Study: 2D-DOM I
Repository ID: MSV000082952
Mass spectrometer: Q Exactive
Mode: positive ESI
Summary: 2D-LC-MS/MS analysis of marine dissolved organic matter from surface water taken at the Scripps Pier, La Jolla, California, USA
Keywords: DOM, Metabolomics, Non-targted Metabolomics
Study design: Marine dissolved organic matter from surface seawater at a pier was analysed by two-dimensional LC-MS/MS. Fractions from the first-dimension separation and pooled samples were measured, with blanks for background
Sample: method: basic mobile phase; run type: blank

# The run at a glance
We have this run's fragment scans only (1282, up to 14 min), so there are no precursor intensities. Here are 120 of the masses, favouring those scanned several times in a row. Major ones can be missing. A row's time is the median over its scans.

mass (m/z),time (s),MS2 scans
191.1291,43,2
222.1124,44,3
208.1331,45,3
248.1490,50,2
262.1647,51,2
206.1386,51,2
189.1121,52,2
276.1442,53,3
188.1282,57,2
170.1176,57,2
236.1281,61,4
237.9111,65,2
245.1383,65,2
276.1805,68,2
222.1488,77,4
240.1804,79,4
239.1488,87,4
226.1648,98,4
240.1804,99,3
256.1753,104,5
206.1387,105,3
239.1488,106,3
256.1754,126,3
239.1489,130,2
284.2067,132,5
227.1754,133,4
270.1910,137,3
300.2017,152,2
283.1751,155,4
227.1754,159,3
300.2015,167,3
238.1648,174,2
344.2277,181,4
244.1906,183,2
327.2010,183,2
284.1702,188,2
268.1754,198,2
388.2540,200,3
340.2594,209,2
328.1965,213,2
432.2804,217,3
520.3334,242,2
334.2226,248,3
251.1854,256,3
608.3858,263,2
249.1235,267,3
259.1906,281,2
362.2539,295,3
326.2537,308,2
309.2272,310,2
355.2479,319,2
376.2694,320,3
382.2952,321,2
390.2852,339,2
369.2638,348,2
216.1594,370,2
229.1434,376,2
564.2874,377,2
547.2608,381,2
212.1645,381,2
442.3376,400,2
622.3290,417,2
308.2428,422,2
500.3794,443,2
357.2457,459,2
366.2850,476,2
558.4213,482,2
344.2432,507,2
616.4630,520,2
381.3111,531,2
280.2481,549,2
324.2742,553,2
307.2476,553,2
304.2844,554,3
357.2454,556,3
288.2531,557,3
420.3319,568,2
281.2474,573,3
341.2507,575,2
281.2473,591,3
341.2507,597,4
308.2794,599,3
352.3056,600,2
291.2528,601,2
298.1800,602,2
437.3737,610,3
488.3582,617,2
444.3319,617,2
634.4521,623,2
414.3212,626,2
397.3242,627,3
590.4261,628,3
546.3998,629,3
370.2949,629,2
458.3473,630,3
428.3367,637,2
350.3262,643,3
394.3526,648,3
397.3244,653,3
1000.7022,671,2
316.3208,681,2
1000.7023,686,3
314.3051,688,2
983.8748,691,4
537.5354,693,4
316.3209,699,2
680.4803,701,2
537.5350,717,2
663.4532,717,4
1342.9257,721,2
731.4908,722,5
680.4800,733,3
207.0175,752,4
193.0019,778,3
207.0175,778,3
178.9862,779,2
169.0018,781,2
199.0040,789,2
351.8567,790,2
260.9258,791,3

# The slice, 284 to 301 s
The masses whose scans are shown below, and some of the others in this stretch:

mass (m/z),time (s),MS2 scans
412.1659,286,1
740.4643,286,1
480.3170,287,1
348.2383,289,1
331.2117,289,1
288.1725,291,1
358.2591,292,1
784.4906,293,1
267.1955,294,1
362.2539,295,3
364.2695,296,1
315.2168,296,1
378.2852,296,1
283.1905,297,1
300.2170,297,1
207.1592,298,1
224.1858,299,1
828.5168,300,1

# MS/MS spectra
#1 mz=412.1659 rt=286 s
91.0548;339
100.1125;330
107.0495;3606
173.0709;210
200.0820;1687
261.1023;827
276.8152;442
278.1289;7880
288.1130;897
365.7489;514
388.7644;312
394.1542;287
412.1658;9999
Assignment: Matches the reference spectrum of Coelenteramide. Formula C25H21N3O3, ion [M+H]+, structure OC(Cc1ccc(O)cc1)=Nc1ncc(-c2ccc(O)cc2)nc1Cc1ccccc1. Belongs to Benzenoids > Benzene and substituted derivatives.
Peak formulas, by exact mass: 91.0548: C7H7+ benzyl/tropylium; 107.0495: C7H7O+ hydroxybenzyl; 200.0820: C11H10N3O+; 261.1023: C17H13N2O+ (piece *c1ncc(-c2ccc(O)cc2)nc1Cc1ccccc1); 278.1289: C17H16N3O+; 288.1130: C18H14N3O+; 412.1658: C25H22N3O3+ precursor

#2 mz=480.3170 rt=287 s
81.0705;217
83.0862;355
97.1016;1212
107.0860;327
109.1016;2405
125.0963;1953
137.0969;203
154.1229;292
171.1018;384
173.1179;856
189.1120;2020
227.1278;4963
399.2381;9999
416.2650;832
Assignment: C23H46NO9+; most likely C23H42O9 as [M+NH4]+. No structure assigned.
Peak formulas, by exact mass: 97.1016: C7H13+; 109.1016: C8H13+; 125.0963: C8H13O+; 173.1179: C9H17O3+; 189.1120: C9H17O4+; 227.1278: C12H19O4+; 399.2381: C21H35O7+; 416.2650: C21H38NO7+

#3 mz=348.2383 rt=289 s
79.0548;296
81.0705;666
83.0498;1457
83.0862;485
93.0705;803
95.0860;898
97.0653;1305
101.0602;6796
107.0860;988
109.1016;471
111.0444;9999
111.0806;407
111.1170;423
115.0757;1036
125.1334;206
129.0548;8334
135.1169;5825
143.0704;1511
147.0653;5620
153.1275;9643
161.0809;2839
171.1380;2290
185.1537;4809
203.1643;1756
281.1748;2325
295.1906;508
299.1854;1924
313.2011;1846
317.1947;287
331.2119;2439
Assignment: C17H34NO6+; most likely C17H30O6 as [M+NH4]+. No structure assigned. Likely class: Fatty Acyls.
Peak formulas, by exact mass: 81.0705: C6H9+; 83.0498: C5H7O+; 83.0862: C6H11+; 93.0705: C7H9+; 95.0860: C7H11+; 97.0653: C6H9O+; 101.0602: C5H9O2+; 107.0860: C8H11+; 109.1016: C8H13+; 111.0444: C6H7O2+; 111.0806: C7H11O+; 111.1170: C8H15+; 115.0757: C6H11O2+; 129.0548: C6H9O3+; 135.1169: C10H15+; 143.0704: C7H11O3+; 147.0653: C6H11O4+; 153.1275: C10H17O+; 161.0809: C7H13O4+; 171.1380: C10H19O2+; 185.1537: C11H21O2+; 203.1643: C11H23O3+; 281.1748: C16H25O4+; 295.1906: C17H27O4+ loss of 2 H2O + NH3; 299.1854: C16H27O5+; 313.2011: C17H29O5+ loss of H2O + NH3; 331.2119: C17H31O6+ loss of NH3

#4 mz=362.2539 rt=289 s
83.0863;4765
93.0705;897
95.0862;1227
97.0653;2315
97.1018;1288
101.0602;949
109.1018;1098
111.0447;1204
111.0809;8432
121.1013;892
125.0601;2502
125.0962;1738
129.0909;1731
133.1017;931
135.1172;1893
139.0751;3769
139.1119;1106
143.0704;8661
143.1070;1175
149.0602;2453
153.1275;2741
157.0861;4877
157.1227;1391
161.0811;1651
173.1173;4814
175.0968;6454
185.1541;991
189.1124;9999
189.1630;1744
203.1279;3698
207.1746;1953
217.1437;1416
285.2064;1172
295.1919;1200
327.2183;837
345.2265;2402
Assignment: C18H36NO6+; most likely C18H32O6 as [M+NH4]+. No structure assigned. Likely class: Fatty Acyls.
Peak formulas, by exact mass: 83.0863: C6H11+; 93.0705: C7H9+; 95.0862: C7H11+; 97.0653: C6H9O+; 97.1018: C7H13+; 101.0602: C5H9O2+; 109.1018: C8H13+; 111.0447: C6H7O2+; 111.0809: C7H11O+; 121.1013: C9H13+; 125.0601: C7H9O2+; 125.0962: C8H13O+; 129.0909: C7H13O2+; 133.1017: C10H13+; 135.1172: C10H15+; 139.0751: C8H11O2+; 139.1119: C9H15O+; 143.0704: C7H11O3+; 143.1070: C8H15O2+; 149.0602: C9H9O2+; 153.1275: C10H17O+; 157.0861: C8H13O3+; 157.1227: C9H17O2+; 161.0811: C7H13O4+; 173.1173: C9H17O3+; 175.0968: C8H15O4+; 185.1541: C11H21O2+; 189.1124: C9H17O4+; 203.1279: C10H19O4+; 217.1437: C11H21O4+; 285.2064: C16H29O4+ loss of C2H7NO2; 295.1919: C17H27O4+; 327.2183: C18H31O5+ loss of H2O + NH3

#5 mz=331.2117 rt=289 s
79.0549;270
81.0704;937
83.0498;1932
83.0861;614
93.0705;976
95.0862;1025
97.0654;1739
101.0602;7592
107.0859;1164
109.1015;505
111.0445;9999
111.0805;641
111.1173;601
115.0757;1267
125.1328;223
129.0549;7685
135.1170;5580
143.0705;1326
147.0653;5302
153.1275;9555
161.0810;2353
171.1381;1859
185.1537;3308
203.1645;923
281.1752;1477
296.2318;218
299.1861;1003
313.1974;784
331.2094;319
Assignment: Comes out with scan 3, and the two masses fit one molecule, C17H30O6, as [M+NH4]+ there and [M+H]+ here. So this ion is probably C17H31O6+.
Peak formulas, by exact mass: 81.0704: C6H9+; 83.0498: C5H7O+; 83.0861: C6H11+; 93.0705: C7H9+; 95.0862: C7H11+; 97.0654: C6H9O+; 101.0602: C5H9O2+; 107.0859: C8H11+; 109.1015: C8H13+; 111.0445: C6H7O2+; 111.0805: C7H11O+; 111.1173: C8H15+; 115.0757: C6H11O2+; 129.0549: C6H9O3+; 135.1170: C10H15+; 143.0705: C7H11O3+; 147.0653: C6H11O4+; 153.1275: C10H17O+; 161.0810: C7H13O4+; 171.1381: C10H19O2+; 185.1537: C11H21O2+; 203.1645: C11H23O3+; 281.1752: C16H25O4+; 299.1861: C16H27O5+ loss of CH4O; 331.2094: C17H31O6+ precursor

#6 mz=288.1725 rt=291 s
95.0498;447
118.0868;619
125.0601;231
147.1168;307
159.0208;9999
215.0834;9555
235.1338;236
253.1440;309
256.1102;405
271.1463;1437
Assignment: Neutral losses: NH3 to 271.1463. By mass alone: 118.0868 C5H12NO2+. Tentative formulas, best first: C14H27NO3P+, score 0.37; C15H27ClNO2+, score 0.13.

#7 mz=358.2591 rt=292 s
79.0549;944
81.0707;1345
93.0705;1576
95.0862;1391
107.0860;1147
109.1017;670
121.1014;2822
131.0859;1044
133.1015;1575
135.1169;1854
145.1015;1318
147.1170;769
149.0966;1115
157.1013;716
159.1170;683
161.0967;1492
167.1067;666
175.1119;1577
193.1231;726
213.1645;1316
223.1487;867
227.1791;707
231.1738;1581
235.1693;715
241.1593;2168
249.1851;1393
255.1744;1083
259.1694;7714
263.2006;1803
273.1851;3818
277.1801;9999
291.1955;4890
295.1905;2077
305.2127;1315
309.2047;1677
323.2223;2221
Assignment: C19H36NO5+; most likely C19H32O5 as [M+NH4]+. No structure assigned.
Peak formulas, by exact mass: 79.0549: C6H7+; 81.0707: C6H9+; 93.0705: C7H9+; 95.0862: C7H11+; 107.0860: C8H11+; 109.1017: C8H13+; 121.1014: C9H13+; 131.0859: C10H11+; 133.1015: C10H13+; 135.1169: C10H15+; 145.1015: C11H13+; 147.1170: C11H15+; 149.0966: C10H13O+; 157.1013: C12H13+; 159.1170: C12H15+; 161.0967: C11H13O+; 167.1067: C10H15O2+; 175.1119: C12H15O+; 193.1231: C12H17O2+; 213.1645: C16H21+; 227.1791: C17H23+; 241.1593: C17H21O+; 249.1851: C16H25O2+; 255.1744: C18H23O+; 259.1694: C17H23O2+; 263.2006: C17H27O2+; 273.1851: C18H25O2+; 277.1801: C17H25O3+; 291.1955: C18H27O3+; 295.1905: C17H27O4+; 305.2127: C19H29O3+ loss of 2 H2O + NH3; 323.2223: C19H31O4+ loss of H2O + NH3

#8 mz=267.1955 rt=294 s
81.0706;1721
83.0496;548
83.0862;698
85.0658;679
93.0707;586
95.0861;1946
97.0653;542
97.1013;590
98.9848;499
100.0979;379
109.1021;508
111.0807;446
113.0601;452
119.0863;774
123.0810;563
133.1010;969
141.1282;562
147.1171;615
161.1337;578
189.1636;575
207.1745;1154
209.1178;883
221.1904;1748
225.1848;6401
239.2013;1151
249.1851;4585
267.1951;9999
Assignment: The ion is C16H27O3+.
Peak formulas, by exact mass: 81.0706: C6H9+; 83.0496: C5H7O+; 83.0862: C6H11+; 85.0658: C5H9O+; 93.0707: C7H9+; 95.0861: C7H11+; 97.0653: C6H9O+; 97.1013: C7H13+; 109.1021: C8H13+; 111.0807: C7H11O+; 113.0601: C6H9O2+; 119.0863: C9H11+; 123.0810: C8H11O+; 133.1010: C10H13+; 141.1282: C9H17O+; 147.1171: C11H15+; 161.1337: C12H17+; 189.1636: C14H21+ loss of C2H6O3; 207.1745: C14H23O+ loss of C2H4O2; 209.1178: C12H17O3+ loss of C4H10; 221.1904: C15H25O+ loss of CH2O2; 225.1848: C14H25O2+ loss of C2H2O; 239.2013: C15H27O2+ loss of CO; 249.1851: C16H25O2+ loss of H2O; 267.1951: C16H27O3+ precursor

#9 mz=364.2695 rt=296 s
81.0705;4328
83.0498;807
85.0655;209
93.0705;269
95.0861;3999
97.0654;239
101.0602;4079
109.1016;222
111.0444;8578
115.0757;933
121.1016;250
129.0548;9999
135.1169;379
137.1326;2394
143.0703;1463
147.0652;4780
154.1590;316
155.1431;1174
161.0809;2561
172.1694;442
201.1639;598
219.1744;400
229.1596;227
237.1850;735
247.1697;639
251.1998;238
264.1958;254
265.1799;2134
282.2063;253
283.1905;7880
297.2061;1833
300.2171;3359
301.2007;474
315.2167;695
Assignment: The ion is C18H38NO6+. Likely class: Fatty Acyls.
Peak formulas, by exact mass: 81.0705: C6H9+; 83.0498: C5H7O+; 95.0861: C7H11+; 101.0602: C5H9O2+; 111.0444: C6H7O2+; 115.0757: C6H11O2+; 129.0548: C6H9O3+; 137.1326: C10H17+; 143.0703: C7H11O3+; 147.0652: C6H11O4+; 155.1431: C10H19O+; 161.0809: C7H13O4+; 172.1694: C10H22NO+; 201.1639: C15H21+; 219.1744: C15H23O+; 237.1850: C15H25O2+; 247.1697: C16H23O2+; 265.1799: C16H25O3+; 283.1905: C16H27O4+; 297.2061: C17H29O4+; 300.2171: C16H30NO4+; 315.2167: C17H31O5+

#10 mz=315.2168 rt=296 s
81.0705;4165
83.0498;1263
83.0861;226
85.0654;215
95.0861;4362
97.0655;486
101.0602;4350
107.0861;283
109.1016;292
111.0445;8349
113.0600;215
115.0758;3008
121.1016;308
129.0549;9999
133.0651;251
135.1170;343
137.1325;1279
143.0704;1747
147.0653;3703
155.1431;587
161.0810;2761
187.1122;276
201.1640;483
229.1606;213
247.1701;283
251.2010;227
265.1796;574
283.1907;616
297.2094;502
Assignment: C17H31O5+; most likely C17H30O5 as [M+H]+. No structure assigned.
Peak formulas, by exact mass: 81.0705: C6H9+; 83.0498: C5H7O+; 95.0861: C7H11+; 97.0655: C6H9O+; 101.0602: C5H9O2+; 111.0445: C6H7O2+; 115.0758: C6H11O2+; 129.0549: C6H9O3+; 137.1325: C10H17+; 143.0704: C7H11O3+; 147.0653: C6H11O4+; 155.1431: C10H19O+; 161.0810: C7H13O4+; 201.1640: C15H21+; 265.1796: C16H25O3+; 283.1907: C16H27O4+ loss of CH4O

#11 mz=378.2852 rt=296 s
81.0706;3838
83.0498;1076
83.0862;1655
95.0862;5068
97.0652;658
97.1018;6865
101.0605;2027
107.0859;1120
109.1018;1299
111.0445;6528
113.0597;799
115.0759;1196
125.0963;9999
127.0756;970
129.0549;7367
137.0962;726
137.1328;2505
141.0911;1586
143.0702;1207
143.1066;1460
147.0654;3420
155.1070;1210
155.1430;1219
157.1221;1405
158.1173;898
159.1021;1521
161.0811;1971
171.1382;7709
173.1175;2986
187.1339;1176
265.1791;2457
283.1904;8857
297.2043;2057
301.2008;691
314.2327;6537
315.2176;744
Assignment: Tentative formulas, best first: C19H40NO6+, score 0.79. If C19H40NO6+: fragment formulas: 315.2176 C17H31O5+, 314.2327 C17H32NO4+, 301.2008 C16H29O5+, 283.1904 C16H27O4+, 187.1339 C10H19O3+, 173.1175 C9H17O3+, 171.1382 C10H19O2+, 161.0811 C7H13O4+, 159.1021 C8H15O3+, 158.1173 C8H16NO2+, 157.1221 C9H17O2+, 155.1430 C10H19O+, 155.1070 C9H15O2+, 147.0654 C6H11O4+, 143.1066 C8H15O2+, 143.0702 C7H11O3+, 141.0911 C8H13O2+, 137.1328 C10H17+, 137.0962 C9H13O+, 129.0549 C6H9O3+, 127.0756 C7H11O2+, 125.0963 C8H13O+, 115.0759 C6H11O2+, 113.0597 C6H9O2+, 111.0445 C6H7O2+, 109.1018 C8H13+, 107.0859 C8H11+, 101.0605 C5H9O2+, 97.1018 C7H13+, 97.0652 C6H9O+, 95.0862 C7H11+, 83.0862 C6H11+, 83.0498 C5H7O+, 81.0706 C6H9+.

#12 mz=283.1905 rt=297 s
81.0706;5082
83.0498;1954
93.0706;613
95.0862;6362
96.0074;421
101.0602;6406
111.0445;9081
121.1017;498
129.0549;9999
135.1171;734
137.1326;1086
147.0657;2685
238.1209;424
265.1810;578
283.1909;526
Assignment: The ion is C16H27O4+.
Peak formulas, by exact mass: 81.0706: C6H9+; 83.0498: C5H7O+; 93.0706: C7H9+; 95.0862: C7H11+; 101.0602: C5H9O2+; 111.0445: C6H7O2+; 121.1017: C9H13+; 129.0549: C6H9O3+; 135.1171: C10H15+; 137.1326: C10H17+; 147.0657: C6H11O4+; 265.1810: C16H25O3+ loss of H2O; 283.1909: C16H27O4+ precursor

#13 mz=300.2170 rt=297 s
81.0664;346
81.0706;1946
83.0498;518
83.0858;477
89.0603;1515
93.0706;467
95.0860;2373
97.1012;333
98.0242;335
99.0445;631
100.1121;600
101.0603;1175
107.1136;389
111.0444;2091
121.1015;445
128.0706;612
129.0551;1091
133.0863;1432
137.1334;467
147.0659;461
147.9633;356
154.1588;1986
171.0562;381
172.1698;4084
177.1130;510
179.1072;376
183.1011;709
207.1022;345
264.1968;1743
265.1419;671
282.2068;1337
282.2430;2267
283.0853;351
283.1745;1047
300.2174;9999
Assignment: The ion is C16H30NO4+.
Peak formulas, by exact mass: 81.0706: C6H9+; 83.0498: C5H7O+; 83.0858: C6H11+; 93.0706: C7H9+; 95.0860: C7H11+; 97.1012: C7H13+; 98.0242: C4H4NO2+; 99.0445: C5H7O2+; 100.1121: C6H14N+; 101.0603: C5H9O2+; 111.0444: C6H7O2+; 121.1015: C9H13+; 128.0706: C6H10NO2+; 129.0551: C6H9O3+; 137.1334: C10H17+; 147.0659: C6H11O4+; 154.1588: C10H20N+; 172.1698: C10H22NO+; 264.1968: C16H26NO2+ loss of 2 H2O; 282.2068: C16H28NO3+ loss of H2O; 300.2174: C16H30NO4+ precursor

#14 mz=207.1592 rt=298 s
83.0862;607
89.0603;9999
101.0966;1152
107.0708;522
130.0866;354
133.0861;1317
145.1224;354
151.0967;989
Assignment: The ion is C10H23O4+. Likely class: Organooxygen compounds.
Peak formulas, by exact mass: 83.0862: C6H11+; 89.0603: C4H9O2+; 101.0966: C6H13O+; 107.0708: C4H11O3+; 133.0861: C6H13O3+ loss of C4H10O; 151.0967: C6H15O4+ loss of C4H8

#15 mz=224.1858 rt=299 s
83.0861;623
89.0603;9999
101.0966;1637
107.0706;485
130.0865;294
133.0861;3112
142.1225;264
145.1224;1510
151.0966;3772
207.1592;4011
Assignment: Best structure, with high confidence: Triethylene glycol monobutyl ether, CCCCOCCOCCOCCO (C10H22O4, [M+NH4]+). Likely class: Organooxygen compounds.
Candidates for C10H22O4 [M+NH4]+, with the chance of each: Triethylene glycol monobutyl ether, CCCCOCCOCCOCCO: 0.96; something else: 0.04
Peak formulas, by exact mass: 83.0861: C6H11+; 89.0603: C4H9O2+ (piece *CCOCCO); 101.0966: C6H13O+ (piece *CCOCCCC); 107.0706: C4H11O3+ (piece *OCCOCCO); 145.1224: C8H17O2+ (piece *CCOCCOCCCC); 151.0966: C6H15O4+ (piece *OCCOCCOCCO); 207.1592: C10H23O4+ loss of NH3

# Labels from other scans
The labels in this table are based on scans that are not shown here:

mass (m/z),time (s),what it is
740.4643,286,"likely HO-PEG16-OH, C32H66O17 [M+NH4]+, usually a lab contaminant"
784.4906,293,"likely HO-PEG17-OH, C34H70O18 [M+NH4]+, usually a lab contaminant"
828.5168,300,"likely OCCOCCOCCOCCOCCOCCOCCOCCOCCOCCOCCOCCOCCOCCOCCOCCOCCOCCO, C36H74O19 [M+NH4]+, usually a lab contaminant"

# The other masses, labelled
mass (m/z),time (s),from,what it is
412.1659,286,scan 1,"putatively Coelenteramide, C25H21N3O3 [M+H]+"
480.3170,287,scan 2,probably C23H42O9 [M+NH4]+
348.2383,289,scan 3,probably C17H30O6 [M+NH4]+
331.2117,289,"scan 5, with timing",probably [M+H]+ of the molecule that gives 348.2383 (C17H30O6)
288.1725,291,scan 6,not assigned
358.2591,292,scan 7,probably C19H32O5 [M+NH4]+
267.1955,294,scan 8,C16H27O3+
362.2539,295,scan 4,probably C18H32O6 [M+NH4]+
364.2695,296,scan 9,C18H38NO6+
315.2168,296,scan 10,probably C17H30O5 [M+H]+
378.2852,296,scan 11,not assigned
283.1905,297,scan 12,C16H27O4+
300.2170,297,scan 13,C16H30NO4+
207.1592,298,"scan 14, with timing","probably [M+H]+ of the molecule that gives 224.1858 (Triethylene glycol monobutyl ether), usually a lab contaminant"
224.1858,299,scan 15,"Triethylene glycol monobutyl ether, C10H22O4 [M+NH4]+, usually a lab contaminant"

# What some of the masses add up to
- At 289 s, 2 masses probably come from one molecule, C17H30O6: 348.2383 [M+NH4]+ and 331.2117 [M+H]+.
- At 299 s, 2 masses probably come from one molecule, Triethylene glycol monobutyl ether (C10H22O4), usually a lab contaminant: 224.1858 [M+NH4]+ and 207.1592 [M+H]+.